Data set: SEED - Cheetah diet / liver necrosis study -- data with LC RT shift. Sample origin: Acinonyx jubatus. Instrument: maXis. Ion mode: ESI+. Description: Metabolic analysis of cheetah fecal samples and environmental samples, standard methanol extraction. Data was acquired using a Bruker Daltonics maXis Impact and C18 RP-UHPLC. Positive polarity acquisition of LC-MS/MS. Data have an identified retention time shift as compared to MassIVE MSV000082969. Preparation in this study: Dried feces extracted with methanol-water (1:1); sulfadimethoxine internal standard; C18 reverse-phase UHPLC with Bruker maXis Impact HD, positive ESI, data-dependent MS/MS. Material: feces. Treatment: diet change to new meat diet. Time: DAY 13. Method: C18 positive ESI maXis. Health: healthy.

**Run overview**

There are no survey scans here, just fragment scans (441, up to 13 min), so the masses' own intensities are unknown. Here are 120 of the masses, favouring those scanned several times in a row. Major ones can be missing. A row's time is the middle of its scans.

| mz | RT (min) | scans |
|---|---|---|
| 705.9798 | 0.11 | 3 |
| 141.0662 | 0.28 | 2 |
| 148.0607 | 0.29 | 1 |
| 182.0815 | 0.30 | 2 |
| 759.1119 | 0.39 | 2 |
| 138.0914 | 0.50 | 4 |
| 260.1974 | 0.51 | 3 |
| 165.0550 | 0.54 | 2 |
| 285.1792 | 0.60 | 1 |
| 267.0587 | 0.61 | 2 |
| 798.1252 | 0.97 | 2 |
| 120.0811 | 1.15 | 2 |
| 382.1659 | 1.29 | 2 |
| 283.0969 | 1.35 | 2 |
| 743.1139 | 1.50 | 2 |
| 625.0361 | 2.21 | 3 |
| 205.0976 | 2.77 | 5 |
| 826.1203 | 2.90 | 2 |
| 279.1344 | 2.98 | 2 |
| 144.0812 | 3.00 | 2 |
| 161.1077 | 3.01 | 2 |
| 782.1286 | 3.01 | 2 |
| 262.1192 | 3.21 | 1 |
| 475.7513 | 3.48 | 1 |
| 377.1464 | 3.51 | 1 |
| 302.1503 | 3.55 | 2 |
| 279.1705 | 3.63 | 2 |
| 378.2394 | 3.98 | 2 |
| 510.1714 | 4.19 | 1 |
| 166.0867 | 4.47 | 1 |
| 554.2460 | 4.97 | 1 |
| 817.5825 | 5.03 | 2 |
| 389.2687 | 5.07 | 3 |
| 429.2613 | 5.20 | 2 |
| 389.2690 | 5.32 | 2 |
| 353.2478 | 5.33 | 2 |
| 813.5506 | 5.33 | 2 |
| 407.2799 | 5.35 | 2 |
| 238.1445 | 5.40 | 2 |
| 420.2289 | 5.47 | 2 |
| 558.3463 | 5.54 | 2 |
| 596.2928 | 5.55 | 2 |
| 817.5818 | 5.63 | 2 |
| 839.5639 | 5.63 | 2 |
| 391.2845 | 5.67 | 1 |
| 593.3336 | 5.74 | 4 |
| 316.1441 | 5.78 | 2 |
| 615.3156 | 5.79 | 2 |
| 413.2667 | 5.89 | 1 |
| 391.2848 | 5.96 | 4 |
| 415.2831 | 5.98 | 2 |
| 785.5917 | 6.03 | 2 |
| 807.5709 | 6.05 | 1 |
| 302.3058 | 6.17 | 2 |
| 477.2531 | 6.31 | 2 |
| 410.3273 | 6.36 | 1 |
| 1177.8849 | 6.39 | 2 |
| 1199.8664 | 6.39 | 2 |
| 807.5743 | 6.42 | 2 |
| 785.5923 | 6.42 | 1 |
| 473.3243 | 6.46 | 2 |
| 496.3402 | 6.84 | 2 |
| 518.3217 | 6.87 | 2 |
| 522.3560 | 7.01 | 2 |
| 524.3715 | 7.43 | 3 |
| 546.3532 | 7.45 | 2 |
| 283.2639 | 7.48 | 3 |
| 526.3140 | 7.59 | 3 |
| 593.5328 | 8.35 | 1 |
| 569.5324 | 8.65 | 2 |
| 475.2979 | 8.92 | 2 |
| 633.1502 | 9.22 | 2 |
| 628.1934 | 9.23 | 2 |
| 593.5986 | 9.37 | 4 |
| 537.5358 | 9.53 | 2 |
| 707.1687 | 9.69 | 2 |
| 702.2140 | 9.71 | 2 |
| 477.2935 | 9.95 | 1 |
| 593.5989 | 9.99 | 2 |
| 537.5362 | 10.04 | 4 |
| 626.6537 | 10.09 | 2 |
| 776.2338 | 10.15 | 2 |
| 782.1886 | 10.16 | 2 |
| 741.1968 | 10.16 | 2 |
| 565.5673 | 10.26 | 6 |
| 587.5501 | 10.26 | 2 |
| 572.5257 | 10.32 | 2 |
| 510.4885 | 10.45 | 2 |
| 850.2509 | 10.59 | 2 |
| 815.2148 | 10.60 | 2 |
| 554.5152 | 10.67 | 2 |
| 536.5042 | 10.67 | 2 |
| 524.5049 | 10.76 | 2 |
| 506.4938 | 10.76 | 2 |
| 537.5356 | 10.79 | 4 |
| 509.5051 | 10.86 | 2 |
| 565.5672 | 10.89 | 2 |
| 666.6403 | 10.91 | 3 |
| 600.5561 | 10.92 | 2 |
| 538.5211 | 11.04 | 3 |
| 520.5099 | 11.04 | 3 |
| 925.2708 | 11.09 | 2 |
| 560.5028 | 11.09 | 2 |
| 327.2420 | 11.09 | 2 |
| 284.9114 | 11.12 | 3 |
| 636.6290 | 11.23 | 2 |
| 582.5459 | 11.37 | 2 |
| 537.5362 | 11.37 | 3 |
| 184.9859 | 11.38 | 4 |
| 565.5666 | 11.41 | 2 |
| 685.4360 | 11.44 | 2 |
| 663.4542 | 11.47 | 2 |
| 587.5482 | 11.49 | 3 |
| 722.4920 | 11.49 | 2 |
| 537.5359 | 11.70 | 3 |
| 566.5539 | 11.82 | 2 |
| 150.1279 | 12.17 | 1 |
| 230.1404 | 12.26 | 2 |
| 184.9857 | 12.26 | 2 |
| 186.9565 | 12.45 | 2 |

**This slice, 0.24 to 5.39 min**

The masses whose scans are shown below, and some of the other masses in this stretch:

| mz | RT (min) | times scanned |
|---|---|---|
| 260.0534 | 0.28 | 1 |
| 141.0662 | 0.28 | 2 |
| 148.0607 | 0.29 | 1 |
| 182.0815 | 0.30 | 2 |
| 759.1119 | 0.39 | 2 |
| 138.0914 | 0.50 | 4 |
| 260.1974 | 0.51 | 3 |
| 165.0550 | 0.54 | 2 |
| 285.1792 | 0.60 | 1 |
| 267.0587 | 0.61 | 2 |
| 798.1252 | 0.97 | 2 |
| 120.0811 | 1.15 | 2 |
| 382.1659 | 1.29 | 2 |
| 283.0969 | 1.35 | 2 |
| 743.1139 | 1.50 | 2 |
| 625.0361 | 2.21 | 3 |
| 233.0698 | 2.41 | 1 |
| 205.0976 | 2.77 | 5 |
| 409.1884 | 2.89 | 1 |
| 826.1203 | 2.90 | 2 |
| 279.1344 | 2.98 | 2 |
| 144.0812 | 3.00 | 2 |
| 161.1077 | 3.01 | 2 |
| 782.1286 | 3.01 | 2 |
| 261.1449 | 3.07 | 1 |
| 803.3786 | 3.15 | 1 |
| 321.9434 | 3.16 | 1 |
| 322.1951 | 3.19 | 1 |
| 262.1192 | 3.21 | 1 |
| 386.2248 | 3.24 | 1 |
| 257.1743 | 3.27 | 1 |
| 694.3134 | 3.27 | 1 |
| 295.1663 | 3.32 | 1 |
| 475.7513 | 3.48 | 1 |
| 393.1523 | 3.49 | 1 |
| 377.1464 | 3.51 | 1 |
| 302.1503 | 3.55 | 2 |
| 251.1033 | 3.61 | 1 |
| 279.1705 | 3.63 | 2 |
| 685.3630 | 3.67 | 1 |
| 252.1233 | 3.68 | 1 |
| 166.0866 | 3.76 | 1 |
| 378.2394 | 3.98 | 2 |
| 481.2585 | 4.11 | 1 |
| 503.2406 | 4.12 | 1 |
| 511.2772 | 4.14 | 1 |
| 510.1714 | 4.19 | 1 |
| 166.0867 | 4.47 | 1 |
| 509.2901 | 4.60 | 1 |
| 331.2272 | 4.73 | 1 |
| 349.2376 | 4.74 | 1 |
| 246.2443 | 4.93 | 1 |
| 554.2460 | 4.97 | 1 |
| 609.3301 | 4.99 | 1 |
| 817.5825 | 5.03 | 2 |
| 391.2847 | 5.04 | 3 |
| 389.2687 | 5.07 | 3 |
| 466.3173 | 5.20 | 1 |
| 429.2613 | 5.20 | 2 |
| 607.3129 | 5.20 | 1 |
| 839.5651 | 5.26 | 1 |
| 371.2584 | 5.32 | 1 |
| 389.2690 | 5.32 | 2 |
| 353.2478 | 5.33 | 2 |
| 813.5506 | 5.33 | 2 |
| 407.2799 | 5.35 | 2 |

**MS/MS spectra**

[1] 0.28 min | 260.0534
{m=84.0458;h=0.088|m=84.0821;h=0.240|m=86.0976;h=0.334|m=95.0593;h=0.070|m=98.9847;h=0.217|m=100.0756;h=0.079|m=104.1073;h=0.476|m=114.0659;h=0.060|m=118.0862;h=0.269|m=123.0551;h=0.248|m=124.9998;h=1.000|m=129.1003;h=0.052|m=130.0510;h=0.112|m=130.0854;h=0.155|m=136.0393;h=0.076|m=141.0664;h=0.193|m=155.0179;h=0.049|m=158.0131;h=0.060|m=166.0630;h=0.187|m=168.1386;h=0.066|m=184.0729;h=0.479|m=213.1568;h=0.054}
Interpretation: Fragments with one fitting formula: 141.0664 C6H9N2O2+, 118.0862 C5H12NO2+, 114.0659 C4H8N3O+, 104.1073 C5H14NO+. Commonly read as 104.1073 (choline), though other structures fit. No formula scored well. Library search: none.

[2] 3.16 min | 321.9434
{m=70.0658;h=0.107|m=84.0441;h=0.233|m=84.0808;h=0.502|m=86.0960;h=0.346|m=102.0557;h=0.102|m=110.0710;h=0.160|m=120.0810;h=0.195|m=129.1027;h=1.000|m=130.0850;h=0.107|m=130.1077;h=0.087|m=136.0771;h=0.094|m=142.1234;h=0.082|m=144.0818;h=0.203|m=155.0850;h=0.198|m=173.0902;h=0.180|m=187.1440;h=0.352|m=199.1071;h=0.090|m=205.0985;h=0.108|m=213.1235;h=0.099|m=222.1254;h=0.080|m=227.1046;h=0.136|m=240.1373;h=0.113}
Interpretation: Fragments with one fitting formula: 120.0810 C8H10N+, 110.0710 C5H8N3+, 102.0557 C4H8NO2+, 86.0960 C5H12N+, 84.0808 C5H10N+, 84.0441 C4H6NO+, 70.0658 C4H8N+. Commonly read as 120.0810 (phenylalanine immonium), 110.0710 (histidine immonium), 86.0960 (leucine or isoleucine immonium), though other structures fit. No formula scored well. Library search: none.

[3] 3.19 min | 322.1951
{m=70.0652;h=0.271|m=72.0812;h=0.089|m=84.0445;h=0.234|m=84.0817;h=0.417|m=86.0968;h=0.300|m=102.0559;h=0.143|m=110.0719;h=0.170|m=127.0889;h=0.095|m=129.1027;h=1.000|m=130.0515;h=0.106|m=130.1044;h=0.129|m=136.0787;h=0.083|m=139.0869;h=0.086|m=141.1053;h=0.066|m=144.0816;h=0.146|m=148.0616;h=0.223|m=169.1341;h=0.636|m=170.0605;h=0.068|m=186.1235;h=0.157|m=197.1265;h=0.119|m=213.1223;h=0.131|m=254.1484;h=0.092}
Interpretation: Fragments with one fitting formula: 169.1341 C9H17N2O+, 144.0816 C10H10N+, 139.0869 C7H11N2O+, 129.1027 C6H13N2O+, 102.0559 C4H8NO2+, 86.0968 C5H12N+, 84.0817 C5H10N+, 84.0445 C4H6NO+, 72.0812 C4H10N+, 70.0652 C4H8N+. Commonly read as 86.0968 (leucine or isoleucine immonium), 84.0817 (lysine or pipecolate immonium), 84.0445 (glutamate or glutamine fragment), though other structures fit. Formula candidates: C17H28N3OS+ 0.14. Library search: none.

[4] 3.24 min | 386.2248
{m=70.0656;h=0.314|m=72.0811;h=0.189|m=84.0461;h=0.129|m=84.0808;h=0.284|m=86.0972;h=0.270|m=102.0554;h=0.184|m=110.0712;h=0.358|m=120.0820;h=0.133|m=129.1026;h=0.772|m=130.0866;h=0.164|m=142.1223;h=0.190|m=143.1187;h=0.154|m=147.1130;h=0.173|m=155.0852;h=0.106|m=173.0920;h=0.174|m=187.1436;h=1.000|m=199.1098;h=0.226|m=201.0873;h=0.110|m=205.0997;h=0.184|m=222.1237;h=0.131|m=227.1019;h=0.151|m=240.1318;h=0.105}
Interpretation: Fragments with one fitting formula: 173.0920 C7H13N2O3+, 147.1130 C6H15N2O2+, 143.1187 C7H15N2O+, 130.0866 C6H12NO2+, 129.1026 C6H13N2O+, 110.0712 C5H8N3+, 102.0554 C4H8NO2+, 86.0972 C5H12N+, 84.0808 C5H10N+, 72.0811 C4H10N+, 70.0656 C4H8N+. Commonly read as 110.0712 (histidine immonium), 86.0972 (leucine or isoleucine immonium), 84.0808 (lysine or pipecolate immonium), though other structures fit. No formula scored well. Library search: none.

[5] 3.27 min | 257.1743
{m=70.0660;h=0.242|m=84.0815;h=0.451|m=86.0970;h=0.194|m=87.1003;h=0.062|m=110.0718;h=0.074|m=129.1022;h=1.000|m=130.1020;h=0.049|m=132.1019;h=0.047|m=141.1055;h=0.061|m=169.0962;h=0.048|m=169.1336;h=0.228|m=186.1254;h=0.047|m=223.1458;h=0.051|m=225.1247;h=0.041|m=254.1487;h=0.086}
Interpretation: Fragments with one fitting formula: 110.0718 C5H8N3+, 86.0970 C5H12N+, 84.0815 C5H10N+, 70.0660 C4H8N+. Commonly read as 86.0970 (leucine or isoleucine immonium), 84.0815 (lysine or pipecolate immonium), 70.0660 (proline immonium), though other structures fit. No formula scored well. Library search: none.

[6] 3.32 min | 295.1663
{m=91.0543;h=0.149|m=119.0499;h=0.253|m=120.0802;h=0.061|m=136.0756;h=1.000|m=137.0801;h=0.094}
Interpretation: [M+H]+ of H-Tyr-Leu-OH (C15H22N2O4); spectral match. CC(C)CC(NC(=O)C(N)Cc1ccc(O)cc1)C(=O)O Could also be H-Tyr-Ile-OH (CCC(C)C(NC(=O)C(N)Cc1ccc(O)cc1)C(=O)O). (Organic acids and derivatives / Carboxylic acids and derivatives).
Annotated peaks:
m/z 91.0543 C7H7+
m/z 119.0499 C8H7O+ (C7H16N2O3 lost)
m/z 136.0756 C8H10NO+ (C7H13NO3 lost)

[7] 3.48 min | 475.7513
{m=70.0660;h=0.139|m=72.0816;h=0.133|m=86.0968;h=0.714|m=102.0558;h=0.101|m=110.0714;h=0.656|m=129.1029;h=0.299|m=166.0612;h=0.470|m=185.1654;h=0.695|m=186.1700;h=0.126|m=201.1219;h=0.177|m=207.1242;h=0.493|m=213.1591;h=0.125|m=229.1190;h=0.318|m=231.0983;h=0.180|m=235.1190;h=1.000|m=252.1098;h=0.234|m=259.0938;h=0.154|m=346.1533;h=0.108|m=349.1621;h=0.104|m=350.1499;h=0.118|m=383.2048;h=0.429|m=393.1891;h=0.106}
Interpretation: Fragments with one fitting formula: 129.1029 C6H13N2O+, 110.0714 C5H8N3+, 102.0558 C4H8NO2+, 86.0968 C5H12N+, 72.0816 C4H10N+, 70.0660 C4H8N+. Commonly read as 110.0714 (histidine immonium), 86.0968 (leucine or isoleucine immonium), though other structures fit. No formula scored well. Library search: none.

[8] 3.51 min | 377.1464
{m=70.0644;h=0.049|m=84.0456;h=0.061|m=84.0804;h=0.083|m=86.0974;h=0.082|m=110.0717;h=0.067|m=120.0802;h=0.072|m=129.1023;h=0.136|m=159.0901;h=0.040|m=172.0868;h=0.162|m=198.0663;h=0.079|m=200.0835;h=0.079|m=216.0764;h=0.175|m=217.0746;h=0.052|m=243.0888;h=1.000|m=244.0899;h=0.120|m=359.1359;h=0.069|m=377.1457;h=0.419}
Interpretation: Formula C17H20N4O6, ion [M+H]+. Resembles Riboflavin (Cc1cc2nc3c(=O)[nH]c(=O)nc-3n(CC(O)C(O)C(O)CO)c2cc1C) but not peak for peak; possibly an isomer.
Annotated peaks:
m/z 172.0868 C10H10N3+
m/z 198.0663 C11H8N3O+ (C6H13NO5 lost)
m/z 216.0764 C11H10N3O2+ (C6H11NO4 lost)
m/z 243.0888 C12H11N4O2+ (C5H10O4 lost)
m/z 377.1457 C17H21N4O6+ precursor

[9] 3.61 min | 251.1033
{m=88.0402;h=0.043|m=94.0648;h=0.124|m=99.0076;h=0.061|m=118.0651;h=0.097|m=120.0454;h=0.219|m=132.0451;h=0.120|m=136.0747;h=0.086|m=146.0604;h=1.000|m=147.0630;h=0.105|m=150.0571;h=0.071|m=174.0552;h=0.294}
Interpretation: [M+H]+ of C12H14N2O4; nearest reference CC(=O)NC(CC(=O)c1ccccc1N)C(=O)O, or a close isomer.
Annotated peaks:
m/z 88.0402 C3H6NO2+ (C9H9NO2 lost)
m/z 94.0648 C6H8N+ (C6H7NO4 lost)
m/z 99.0076 C4H3O3+ (C8H12N2O lost)
m/z 120.0454 C7H6NO+ (C5H9NO3 lost)
m/z 132.0451 C8H6NO+ (C4H9NO3 lost)
m/z 146.0604 C9H8NO+ (C3H7NO3 lost)
m/z 174.0552 C10H8NO2+ (C2H7NO2 lost)

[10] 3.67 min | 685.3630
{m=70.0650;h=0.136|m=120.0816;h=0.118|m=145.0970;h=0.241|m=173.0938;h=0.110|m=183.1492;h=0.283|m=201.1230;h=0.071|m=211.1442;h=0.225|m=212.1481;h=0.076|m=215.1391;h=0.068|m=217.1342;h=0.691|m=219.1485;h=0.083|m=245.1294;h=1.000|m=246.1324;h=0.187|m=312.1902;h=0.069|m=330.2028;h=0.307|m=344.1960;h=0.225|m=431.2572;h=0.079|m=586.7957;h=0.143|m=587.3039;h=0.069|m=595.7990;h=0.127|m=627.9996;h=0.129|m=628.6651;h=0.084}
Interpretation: Fragments with one fitting formula: 145.0970 C6H13N2O2+, 120.0816 C8H10N+, 70.0650 C4H8N+. No formula scored well. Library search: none.

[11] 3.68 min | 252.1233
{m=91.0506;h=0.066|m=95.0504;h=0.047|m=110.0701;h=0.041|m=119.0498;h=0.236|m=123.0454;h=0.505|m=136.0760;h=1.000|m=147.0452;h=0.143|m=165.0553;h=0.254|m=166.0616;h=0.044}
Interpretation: Level 2: Tyr-C4:0 | C13H17NO4 | [M+H]+ | c1cc(CC(NC(=O)CCC)C(=O)O)ccc1O.
Annotated peaks:
m/z 95.0504 C6H7O+ from *c1ccc(O)cc1
m/z 119.0498 C8H7O+ (C5H11NO3 lost)
m/z 123.0454 C7H7O2+ (C6H11NO2 lost)
m/z 136.0760 C8H10NO+ tyrosine immonium
m/z 147.0452 C9H7O2+ (C4H11NO2 lost)
m/z 165.0553 C9H9O3+ from *C(Cc1ccc(O)cc1)C(=O)O

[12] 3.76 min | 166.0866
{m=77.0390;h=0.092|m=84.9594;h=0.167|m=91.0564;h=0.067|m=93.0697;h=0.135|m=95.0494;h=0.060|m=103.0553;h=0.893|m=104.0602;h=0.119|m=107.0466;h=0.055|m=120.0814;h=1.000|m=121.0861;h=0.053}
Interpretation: C9H11NO2, seen as [M+H]+. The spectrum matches Phenylalanine, NC(Cc1ccccc1)C(=O)O (MSI level 2).
Annotated peaks:
m/z 93.0697 C7H9+ from *Cc1ccccc1
m/z 95.0494 C6H7O+ (C3H5NO lost)
m/z 103.0553 C8H7+ (CH5NO2 lost)
m/z 120.0814 C8H10N+ phenylalanine immonium

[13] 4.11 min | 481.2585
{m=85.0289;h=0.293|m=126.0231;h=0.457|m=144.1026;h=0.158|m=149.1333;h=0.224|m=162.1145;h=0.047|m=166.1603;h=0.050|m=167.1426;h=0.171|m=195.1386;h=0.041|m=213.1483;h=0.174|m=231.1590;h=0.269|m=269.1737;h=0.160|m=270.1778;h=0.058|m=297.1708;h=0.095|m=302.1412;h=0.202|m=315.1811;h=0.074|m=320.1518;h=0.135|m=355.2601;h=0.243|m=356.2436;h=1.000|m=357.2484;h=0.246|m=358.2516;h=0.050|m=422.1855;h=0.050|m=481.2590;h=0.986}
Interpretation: C21H41N2O8S+; most likely C21H40N2O8S as [M+H]+. No structure assigned. (p = 0.95).
Annotated peaks:
m/z 85.0289 C4H5O2+
m/z 126.0231 C2H8NO3S+
m/z 144.1026 C7H14NO2+
m/z 149.1333 C11H17+
m/z 166.1603 C11H20N+
m/z 167.1426 C11H19O+
m/z 195.1386 C12H19O2+
m/z 213.1483 C12H21O3+
m/z 231.1590 C12H23O4+
m/z 297.1708 C16H25O5+
m/z 315.1811 C16H27O6+ (C5H14N2O2S lost)
m/z 355.2601 C19H35N2O4+ (C2H6O4S lost)
m/z 356.2436 C19H34NO5+ (C2H7NO3S lost)
m/z 422.1855 C18H32NO8S+ (C3H9N lost)
m/z 481.2590 C21H41N2O8S+ precursor
Structure candidates for C21H40N2O8S [M+H]+, most likely first:
C[N+](C)(C)CC(CC(=O)[O-])OC(=O)CCCCCCCCCCC(=O)NCCS(=O)(=O)O (in silico): 0.22
none of these: 0.78

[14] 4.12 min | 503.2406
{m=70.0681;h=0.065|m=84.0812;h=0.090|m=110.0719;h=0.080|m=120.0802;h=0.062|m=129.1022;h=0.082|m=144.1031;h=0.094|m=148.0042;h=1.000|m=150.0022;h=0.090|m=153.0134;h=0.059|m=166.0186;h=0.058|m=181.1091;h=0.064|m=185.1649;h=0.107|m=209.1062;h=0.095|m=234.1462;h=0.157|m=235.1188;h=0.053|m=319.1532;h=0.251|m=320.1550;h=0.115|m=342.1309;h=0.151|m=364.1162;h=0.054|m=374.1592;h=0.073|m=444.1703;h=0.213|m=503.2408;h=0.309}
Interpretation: Elutes with scan 13, and the two masses fit one molecule, C21H40N2O8S, as [M+H]+ there and [M+Na]+ here. That would make the ion C21H40N2NaO8S+.
Annotated peaks:
m/z 84.0812 C5H10N+
m/z 120.0802 C8H10N+
m/z 129.1022 C6H13N2O+
m/z 144.1031 C7H14NO2+
m/z 185.1649 C10H21N2O+
m/z 234.1462 C12H21NNaO2+
m/z 235.1188 C10H19O6+
m/z 503.2408 C21H40N2NaO8S+ precursor
Structure candidates for C21H40N2O8S [M+Na]+, most likely first:
C[N+](C)(C)CC(CC(=O)[O-])OC(=O)CCCCCCCCCCC(=O)NCCS(=O)(=O)O (in silico): 0.22
none of these: 0.78

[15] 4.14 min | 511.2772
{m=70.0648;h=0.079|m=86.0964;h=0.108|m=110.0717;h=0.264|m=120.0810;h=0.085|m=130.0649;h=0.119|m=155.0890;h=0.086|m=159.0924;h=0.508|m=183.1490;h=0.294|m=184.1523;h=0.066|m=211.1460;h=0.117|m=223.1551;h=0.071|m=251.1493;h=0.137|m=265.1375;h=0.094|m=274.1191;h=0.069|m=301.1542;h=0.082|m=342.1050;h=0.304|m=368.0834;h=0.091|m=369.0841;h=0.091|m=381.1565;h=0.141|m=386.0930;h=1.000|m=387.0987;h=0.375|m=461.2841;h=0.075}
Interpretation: Fragments with one fitting formula: 159.0924 C10H11N2+, 130.0649 C9H8N+, 120.0810 C8H10N+, 110.0717 C5H8N3+, 86.0964 C5H12N+, 70.0648 C4H8N+. Commonly read as 159.0924 (tryptophan immonium), 110.0717 (histidine immonium), though other structures fit. No formula scored well. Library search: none.

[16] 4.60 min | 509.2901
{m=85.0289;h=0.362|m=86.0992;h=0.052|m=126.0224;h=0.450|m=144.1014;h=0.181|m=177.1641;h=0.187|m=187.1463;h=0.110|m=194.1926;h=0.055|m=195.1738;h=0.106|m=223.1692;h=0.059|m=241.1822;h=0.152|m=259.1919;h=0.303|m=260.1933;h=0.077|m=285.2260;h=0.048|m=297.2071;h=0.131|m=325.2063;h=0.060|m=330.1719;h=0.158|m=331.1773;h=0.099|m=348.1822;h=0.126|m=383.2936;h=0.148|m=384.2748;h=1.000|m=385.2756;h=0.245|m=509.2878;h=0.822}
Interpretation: C23H45N2O8S+; most likely C23H44N2O8S as [M+H]+. No structure assigned. (p = 0.95).
Annotated peaks:
m/z 85.0289 C4H5O2+
m/z 126.0224 C2H8NO3S+
m/z 144.1014 C7H14NO2+
m/z 177.1641 C13H21+
m/z 223.1692 C14H23O2+
m/z 241.1822 C17H23N+•
m/z 259.1919 C14H27O4+
m/z 285.2260 C17H33OS+
m/z 297.2071 C17H29O4+
m/z 325.2063 C15H33O5S+ (C8H12N2O3 lost)
m/z 331.1773 C16H27O7+ (C7H18N2OS lost)
m/z 384.2748 C21H38NO5+ (C2H7NO3S lost)
m/z 509.2878 C23H45N2O8S+ precursor
Structure candidates for C23H44N2O8S [M+H]+, most likely first:
C[N+](C)(C)CC(CC(=O)[O-])OC(=O)CCCCCCCCCCCCC(=O)NCCS(=O)(=O)O (in silico): 0.22
none of these: 0.78

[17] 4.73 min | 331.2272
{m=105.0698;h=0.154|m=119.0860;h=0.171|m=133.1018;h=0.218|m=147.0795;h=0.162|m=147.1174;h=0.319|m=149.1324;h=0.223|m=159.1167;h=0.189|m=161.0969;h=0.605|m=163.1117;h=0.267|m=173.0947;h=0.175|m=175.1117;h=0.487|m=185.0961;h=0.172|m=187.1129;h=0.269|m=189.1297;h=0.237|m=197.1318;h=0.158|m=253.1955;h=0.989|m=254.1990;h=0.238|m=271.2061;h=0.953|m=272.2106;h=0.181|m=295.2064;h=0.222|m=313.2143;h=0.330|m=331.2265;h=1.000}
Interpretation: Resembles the [M+H-H2O]+ spectrum of 7-hydroxy-1,4a-dimethyl-9-oxo-7-propan-2-yl-2,3,4,4b,5,6,10,10a-octahydrophenanthrene-1-carboxylic acid (CC(C)C1(O)C=C2C(=O)CC3C(C)(C(=O)O)CCCC3(C)C2CC1, m/z 317.2111); the precursor differs by +CH2. Ion formula C21H31O3+. The scaffold is a hypothesis.
Annotated peaks:
m/z 105.0698 C8H9+
m/z 119.0860 C9H11+
m/z 133.1018 C10H13+ (C11H18O3 lost)
m/z 147.1174 C11H15+ (C10H16O3 lost)
m/z 159.1167 C12H15+ (C9H16O3 lost)
m/z 161.0969 C11H13O+ (C10H18O2 lost)
m/z 163.1117 C11H15O+ (C10H16O2 lost)
m/z 175.1117 C12H15O+ (C9H16O2 lost)
m/z 187.1129 C13H15O+ (C8H16O2 lost)
m/z 253.1955 C19H25+ (C2H6O3 lost)
m/z 271.2061 C19H27O+ (C2H4O2 lost)
m/z 331.2265 C21H31O3+ precursor

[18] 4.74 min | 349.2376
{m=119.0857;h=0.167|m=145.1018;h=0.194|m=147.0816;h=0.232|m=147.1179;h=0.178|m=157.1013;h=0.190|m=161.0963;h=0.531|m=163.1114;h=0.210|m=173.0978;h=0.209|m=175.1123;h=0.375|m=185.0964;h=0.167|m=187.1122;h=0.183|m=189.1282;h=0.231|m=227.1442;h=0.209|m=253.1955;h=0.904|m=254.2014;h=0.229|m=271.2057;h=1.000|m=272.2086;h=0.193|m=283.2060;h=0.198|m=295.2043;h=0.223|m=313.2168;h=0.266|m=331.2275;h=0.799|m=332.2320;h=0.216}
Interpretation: [M+H]+ of C21H32O4; best candidate, uncertain: Alfadolone, CC12CC(=O)C3C(CCC4CC(O)CCC43C)C1CCC2C(=O)CO. (p = 0.52). Class: Steroids and steroid derivatives.
Annotated peaks:
m/z 119.0857 C9H11+
m/z 145.1018 C11H13+
m/z 147.0816 C10H11O+
m/z 147.1179 C11H15+
m/z 157.1013 C12H13+ (C9H20O4 lost)
m/z 161.0963 C11H13O+ (C10H20O3 lost)
m/z 163.1114 C11H15O+ (C10H18O3 lost)
m/z 175.1123 C12H15O+ (C9H18O3 lost)
m/z 185.0964 C13H13O+
m/z 187.1122 C13H15O+ (C8H18O3 lost)
m/z 189.1282 C13H17O+ (C8H16O3 lost)
m/z 253.1955 C19H25+
m/z 271.2057 C19H27O+ (C2H6O3 lost)
m/z 283.2060 C20H27O+
m/z 313.2168 C21H29O2+ (2 H2O lost)
m/z 331.2275 C21H31O3+ (H2O lost)
Structure candidates for C21H32O4 [M+H]+, most likely first:
Alfadolone, CC12CC(=O)C3C(CCC4CC(O)CCC43C)C1CCC2C(=O)CO: 0.52
CC(=O)C1(O)CCC2C3CCC4CC(O)CCC4(C)C3C(=O)CC21C: 0.19
CC12CCC3C(CCC4=CC(=O)CC(O)C43C)C1CCC2C(O)CO: 0.05
CC(=O)C1CCC2C3CCC4CC(O)C(O)CC4(C)C3C(=O)CC12C: 0.03
none of these: 0.21

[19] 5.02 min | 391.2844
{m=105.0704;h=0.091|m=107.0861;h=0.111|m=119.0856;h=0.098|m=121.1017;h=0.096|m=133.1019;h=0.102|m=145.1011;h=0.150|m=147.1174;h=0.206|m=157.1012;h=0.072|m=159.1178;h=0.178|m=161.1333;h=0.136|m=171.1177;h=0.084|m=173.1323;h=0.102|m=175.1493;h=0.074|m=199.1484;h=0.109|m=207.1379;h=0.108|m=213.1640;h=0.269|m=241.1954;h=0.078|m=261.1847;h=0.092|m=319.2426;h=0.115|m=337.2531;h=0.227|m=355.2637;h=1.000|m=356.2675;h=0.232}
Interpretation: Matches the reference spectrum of cholic acid. Formula C24H40O5, ion [M+H-H2O]+, structure CC(CCC(=O)O)C1CCC2C3C(O)CC4CC(O)CCC4(C)C3CC(O)C12C. (Lipids and lipid-like molecules / Steroids and steroid derivatives).
Annotated peaks:
m/z 105.0704 C8H9+
m/z 107.0861 C8H11+
m/z 119.0856 C9H11+
m/z 121.1017 C9H13+
m/z 133.1019 C10H13+
m/z 145.1011 C11H13+
m/z 147.1174 C11H15+
m/z 157.1012 C12H13+
m/z 159.1178 C12H15+
m/z 161.1333 C12H17+
m/z 171.1177 C13H15+
m/z 173.1323 C13H17+
m/z 175.1493 C13H19+
m/z 199.1484 C15H19+ (C9H20O4 lost)
m/z 207.1379 C13H19O2+ (C11H20O2 lost)
m/z 213.1640 C16H21+ (C8H18O4 lost)
m/z 241.1954 C18H25+ (C6H14O4 lost)
m/z 261.1847 C17H25O2+ (C7H14O2 lost)
m/z 319.2426 C24H31+
m/z 337.2531 C24H33O+ (3 H2O lost)
m/z 355.2637 C24H35O2+ (2 H2O lost)

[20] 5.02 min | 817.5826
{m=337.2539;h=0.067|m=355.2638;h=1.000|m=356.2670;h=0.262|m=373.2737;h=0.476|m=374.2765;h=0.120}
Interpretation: Elutes with scan 19, and the two masses fit one molecule, C24H40O5, as [M+H-H2O]+ there and [2M+H]+ here. So this ion is probably C48H81O10+.
Annotated peaks:
m/z 337.2539 C24H33O+
m/z 355.2638 C24H35O2+
m/z 373.2737 C24H37O3+

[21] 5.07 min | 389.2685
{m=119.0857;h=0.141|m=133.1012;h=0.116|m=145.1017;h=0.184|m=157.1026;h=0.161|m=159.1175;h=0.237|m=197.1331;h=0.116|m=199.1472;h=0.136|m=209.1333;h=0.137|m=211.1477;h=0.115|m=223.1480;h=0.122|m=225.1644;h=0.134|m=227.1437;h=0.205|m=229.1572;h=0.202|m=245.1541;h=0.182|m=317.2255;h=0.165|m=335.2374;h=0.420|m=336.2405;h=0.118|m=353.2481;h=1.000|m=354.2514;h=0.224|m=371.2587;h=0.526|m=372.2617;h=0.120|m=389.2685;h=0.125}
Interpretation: The ion is C24H37O4+. (p = 1.00). Class: Steroids and steroid derivatives.
Annotated peaks:
m/z 119.0857 C9H11+
m/z 133.1012 C10H13+
m/z 145.1017 C11H13+
m/z 159.1175 C12H15+
m/z 197.1331 C15H17+ (C9H20O4 lost)
m/z 209.1333 C16H17+
m/z 211.1477 C16H19+ (C8H18O4 lost)
m/z 225.1644 C17H21+ (C7H16O4 lost)
m/z 227.1437 C16H19O+ (C8H18O3 lost)
m/z 245.1541 C16H21O2+ (C8H16O2 lost)
m/z 335.2374 C24H31O+ (3 H2O lost)
m/z 353.2481 C24H33O2+ (2 H2O lost)
m/z 371.2587 C24H35O3+ (H2O lost)
m/z 389.2685 C24H37O4+ precursor

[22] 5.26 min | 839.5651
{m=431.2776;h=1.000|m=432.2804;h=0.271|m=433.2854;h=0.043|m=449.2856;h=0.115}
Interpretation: The ion is C48H80NaO10+. (p = 1.00). Class: Steroids and steroid derivatives.
Annotated peaks:
m/z 431.2776 C24H40NaO5+
m/z 449.2856 C33H37O+

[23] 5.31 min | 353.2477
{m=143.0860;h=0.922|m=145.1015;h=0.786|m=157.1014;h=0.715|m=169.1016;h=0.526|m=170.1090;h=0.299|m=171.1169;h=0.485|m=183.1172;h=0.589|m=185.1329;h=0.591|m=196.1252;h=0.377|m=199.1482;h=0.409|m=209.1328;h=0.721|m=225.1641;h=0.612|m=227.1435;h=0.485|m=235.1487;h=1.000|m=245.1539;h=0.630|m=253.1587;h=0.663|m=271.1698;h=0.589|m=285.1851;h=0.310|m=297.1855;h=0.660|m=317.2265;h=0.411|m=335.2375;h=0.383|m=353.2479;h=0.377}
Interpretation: The ion is C24H33O2+. (p = 1.00). Class: Steroids and steroid derivatives. May be an in-source fragment.
Annotated peaks:
m/z 143.0860 C11H11+
m/z 145.1015 C11H13+
m/z 157.1014 C12H13+ (C12H20O2 lost)
m/z 169.1016 C13H13+ (C11H20O2 lost)
m/z 170.1090 C13H14+•
m/z 171.1169 C13H15+ (C11H18O2 lost)
m/z 183.1172 C14H15+ (C10H18O2 lost)
m/z 185.1329 C14H17+ (C10H16O2 lost)
m/z 196.1252 C15H16+•
m/z 199.1482 C15H19+ (C9H14O2 lost)
m/z 209.1328 C16H17+ (C8H16O2 lost)
m/z 225.1641 C17H21+ (C7H12O2 lost)
m/z 227.1435 C16H19O+ (C8H14O lost)
m/z 235.1487 C18H19+ (C6H14O2 lost)
m/z 245.1539 C16H21O2+ (C8H12 lost)
m/z 253.1587 C18H21O+ (C6H12O lost)
m/z 271.1698 C18H23O2+ (C6H10 lost)
m/z 285.1851 C19H25O2+ (C5H8 lost)
m/z 297.1855 C20H25O2+ (C4H8 lost)
m/z 317.2265 C24H29+ (2 H2O lost)
m/z 335.2375 C24H31O+ (H2O lost)
m/z 353.2479 C24H33O2+ precursor

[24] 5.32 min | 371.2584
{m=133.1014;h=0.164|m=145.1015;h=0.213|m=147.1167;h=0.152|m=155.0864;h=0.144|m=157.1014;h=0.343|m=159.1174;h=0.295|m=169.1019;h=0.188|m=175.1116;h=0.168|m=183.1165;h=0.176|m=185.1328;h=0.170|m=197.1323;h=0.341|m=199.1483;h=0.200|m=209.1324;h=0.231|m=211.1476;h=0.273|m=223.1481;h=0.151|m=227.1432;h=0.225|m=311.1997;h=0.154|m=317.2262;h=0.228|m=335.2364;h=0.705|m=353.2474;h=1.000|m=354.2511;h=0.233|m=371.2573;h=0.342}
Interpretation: The ion is C24H35O3+. May be an in-source fragment. (p = 1.00).
Annotated peaks:
m/z 133.1014 C10H13+
m/z 145.1015 C11H13+
m/z 147.1167 C11H15+
m/z 155.0864 C12H11+
m/z 157.1014 C12H13+
m/z 159.1174 C12H15+
m/z 169.1019 C13H13+
m/z 175.1116 C12H15O+ (C12H20O2 lost)
m/z 183.1165 C14H15+ (C10H20O3 lost)
m/z 185.1328 C14H17+ (C10H18O3 lost)
m/z 197.1323 C15H17+ (C9H18O3 lost)
m/z 199.1483 C15H19+ (C9H16O3 lost)
m/z 209.1324 C16H17+ (C8H18O3 lost)
m/z 223.1481 C17H19+ (C7H16O3 lost)
m/z 227.1432 C16H19O+ (C8H16O2 lost)
m/z 317.2262 C24H29+ (3 H2O lost)
m/z 335.2364 C24H31O+ (2 H2O lost)
m/z 353.2474 C24H33O2+ (H2O lost)
m/z 371.2573 C24H35O3+ precursor

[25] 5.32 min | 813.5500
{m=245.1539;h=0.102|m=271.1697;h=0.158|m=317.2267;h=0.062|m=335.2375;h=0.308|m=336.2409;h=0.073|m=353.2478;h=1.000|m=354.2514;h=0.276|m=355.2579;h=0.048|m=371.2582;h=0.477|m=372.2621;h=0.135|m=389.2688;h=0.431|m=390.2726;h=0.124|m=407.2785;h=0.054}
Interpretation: The ion is C48H77O10+. (p = 1.00). Class: Steroids and steroid derivatives.
Annotated peaks:
m/z 245.1539 C16H21O2+
m/z 271.1697 C18H23O2+
m/z 317.2267 C24H29+
m/z 335.2375 C24H31O+
m/z 353.2478 C24H33O2+
m/z 371.2582 C24H35O3+
m/z 389.2688 C24H37O4+

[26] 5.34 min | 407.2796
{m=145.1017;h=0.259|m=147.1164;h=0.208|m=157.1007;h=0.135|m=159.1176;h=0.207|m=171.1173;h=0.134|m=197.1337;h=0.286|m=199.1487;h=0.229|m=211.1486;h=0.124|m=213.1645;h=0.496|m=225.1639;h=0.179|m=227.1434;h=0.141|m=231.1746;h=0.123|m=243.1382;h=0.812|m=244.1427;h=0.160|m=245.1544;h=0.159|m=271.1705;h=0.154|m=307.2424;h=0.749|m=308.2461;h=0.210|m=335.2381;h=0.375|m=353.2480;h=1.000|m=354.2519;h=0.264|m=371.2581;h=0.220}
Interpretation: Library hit: 3-alpha-7-beta-12-keto; C24H38O5; [M+H]+; C1(C(C)CCC(=O)O)CCC2C3C(O)CC4CC(O)CCC4(C)C3CC(=O)C12C. Class: Lipids and lipid-like molecules > Steroids and steroid derivatives.
Annotated peaks:
m/z 145.1017 C11H13+
m/z 147.1164 C11H15+
m/z 157.1007 C12H13+
m/z 159.1176 C12H15+
m/z 171.1173 C13H15+
m/z 197.1337 C15H17+
m/z 199.1487 C15H19+
m/z 211.1486 C16H19+
m/z 213.1645 C16H21+ (C8H18O5 lost)
m/z 231.1746 C16H23O+ (C8H16O4 lost)
m/z 245.1544 C16H21O2+ (C8H18O3 lost)
m/z 307.2424 C23H31+
m/z 335.2381 C24H31O+
m/z 353.2480 C24H33O2+ (3 H2O lost)
m/z 371.2581 C24H35O3+ (2 H2O lost)

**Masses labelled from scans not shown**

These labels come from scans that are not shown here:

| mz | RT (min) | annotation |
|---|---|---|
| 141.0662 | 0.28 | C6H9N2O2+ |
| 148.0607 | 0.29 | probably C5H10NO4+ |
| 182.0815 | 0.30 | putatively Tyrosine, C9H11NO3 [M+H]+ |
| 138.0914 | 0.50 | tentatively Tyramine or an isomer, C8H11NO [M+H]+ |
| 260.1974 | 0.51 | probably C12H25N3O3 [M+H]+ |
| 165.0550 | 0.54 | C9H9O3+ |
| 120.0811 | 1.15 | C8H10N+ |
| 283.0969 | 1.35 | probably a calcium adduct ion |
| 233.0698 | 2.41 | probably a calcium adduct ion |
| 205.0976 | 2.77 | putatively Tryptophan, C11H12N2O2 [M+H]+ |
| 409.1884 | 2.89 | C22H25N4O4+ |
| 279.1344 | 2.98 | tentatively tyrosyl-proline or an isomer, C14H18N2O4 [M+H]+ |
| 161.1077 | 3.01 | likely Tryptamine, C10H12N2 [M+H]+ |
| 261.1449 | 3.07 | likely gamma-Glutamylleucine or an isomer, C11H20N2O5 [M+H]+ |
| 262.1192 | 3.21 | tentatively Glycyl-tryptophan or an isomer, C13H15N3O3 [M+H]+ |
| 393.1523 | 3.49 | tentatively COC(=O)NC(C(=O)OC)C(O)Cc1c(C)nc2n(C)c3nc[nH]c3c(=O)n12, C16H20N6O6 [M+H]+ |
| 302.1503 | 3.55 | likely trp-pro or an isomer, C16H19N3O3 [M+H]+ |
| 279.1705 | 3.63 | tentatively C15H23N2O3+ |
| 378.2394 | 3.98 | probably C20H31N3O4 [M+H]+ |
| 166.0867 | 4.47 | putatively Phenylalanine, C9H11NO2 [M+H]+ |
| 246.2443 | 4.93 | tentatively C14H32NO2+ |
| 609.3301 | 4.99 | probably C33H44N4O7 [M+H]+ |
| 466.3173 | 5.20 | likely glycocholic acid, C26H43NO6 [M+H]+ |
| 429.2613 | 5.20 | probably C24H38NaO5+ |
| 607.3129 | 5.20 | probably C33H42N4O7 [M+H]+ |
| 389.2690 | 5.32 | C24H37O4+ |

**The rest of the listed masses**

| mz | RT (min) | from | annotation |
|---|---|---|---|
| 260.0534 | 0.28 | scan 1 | unknown |
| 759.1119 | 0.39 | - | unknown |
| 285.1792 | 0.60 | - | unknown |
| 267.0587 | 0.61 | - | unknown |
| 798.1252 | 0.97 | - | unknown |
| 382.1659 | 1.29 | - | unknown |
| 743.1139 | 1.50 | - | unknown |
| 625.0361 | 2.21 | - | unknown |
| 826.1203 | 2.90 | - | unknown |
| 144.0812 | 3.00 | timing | probably [M+H-NH3]+ of the molecule that gives 161.1077 (likely Tryptamine) |
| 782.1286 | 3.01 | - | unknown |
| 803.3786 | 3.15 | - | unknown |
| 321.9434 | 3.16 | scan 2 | unknown |
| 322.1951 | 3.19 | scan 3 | unknown |
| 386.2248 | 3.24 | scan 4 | unknown |
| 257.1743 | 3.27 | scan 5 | unknown |
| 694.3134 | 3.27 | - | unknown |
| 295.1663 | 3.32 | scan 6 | putatively H-Tyr-Leu-OH or an isomer, C15H22N2O4 [M+H]+ |
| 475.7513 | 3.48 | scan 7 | unknown |
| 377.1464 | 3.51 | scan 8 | tentatively Riboflavin or an isomer, C17H20N4O6 [M+H]+ |
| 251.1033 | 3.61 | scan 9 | tentatively CC(=O)NC(CC(=O)c1ccccc1N)C(=O)O or an isomer, C12H14N2O4 [M+H]+ |
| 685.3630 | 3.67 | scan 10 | unknown |
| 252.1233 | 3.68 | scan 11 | putatively Tyr-C4:0, C13H17NO4 [M+H]+ |
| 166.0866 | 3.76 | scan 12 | putatively Phenylalanine, C9H11NO2 [M+H]+ |
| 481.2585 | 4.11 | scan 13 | probably C21H40N2O8S [M+H]+ |
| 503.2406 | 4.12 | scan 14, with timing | probably [M+Na]+ of the molecule that gives 481.2585 (C21H40N2O8S) |
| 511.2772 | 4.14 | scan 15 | unknown |
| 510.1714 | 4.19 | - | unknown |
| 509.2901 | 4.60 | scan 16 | probably C23H44N2O8S [M+H]+ |
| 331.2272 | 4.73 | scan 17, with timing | probably [M+H-H2O]+ of the molecule that gives 349.2376 (tentatively Alfadolone) |
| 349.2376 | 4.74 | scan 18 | tentatively Alfadolone, C21H32O4 [M+H]+ |
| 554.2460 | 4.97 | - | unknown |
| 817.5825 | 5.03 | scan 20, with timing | probably [2M+H]+ of the molecule that gives 391.2847 (putatively cholic acid) |
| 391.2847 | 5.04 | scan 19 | putatively cholic acid, C24H40O5 [M+H-H2O]+ |
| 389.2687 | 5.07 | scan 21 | C24H37O4+ |
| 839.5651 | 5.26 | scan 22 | C48H80NaO10+ |
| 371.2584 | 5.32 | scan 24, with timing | probably [M+H-2H2O]+ of the molecule that gives 407.2799 (putatively 3-alpha-7-beta-12-keto) |
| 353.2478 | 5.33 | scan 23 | C24H33O2+ |
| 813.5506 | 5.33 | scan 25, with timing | probably [2M+H]+ of the molecule that gives 407.2799 (putatively 3-alpha-7-beta-12-keto) |
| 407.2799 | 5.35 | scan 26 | putatively 3-alpha-7-beta-12-keto, C24H38O5 [M+H]+ |

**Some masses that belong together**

- At 3.01 min, 2 masses probably come from one molecule, likely Tryptamine (C10H12N2): 161.1077 [M+H]+ and 144.0812 [M+H-NH3]+.
- At 4.11 min, 2 masses probably come from one molecule, C21H40N2O8S: 481.2585 [M+H]+ and 503.2406 [M+Na]+.
- At 4.74 min, 2 masses probably come from one molecule, tentatively Alfadolone (C21H32O4): 349.2376 [M+H]+ and 331.2272 [M+H-H2O]+.
- At 5.04 min, 2 masses probably come from one molecule, putatively cholic acid (C24H40O5): 391.2847 [M+H-H2O]+ and 817.5825 [2M+H]+.
- At 5.35 min, 3 masses probably come from one molecule, putatively 3-alpha-7-beta-12-keto (C24H38O5): 407.2799 [M+H]+, 371.2584 [M+H-2H2O]+ and 813.5506 [2M+H]+.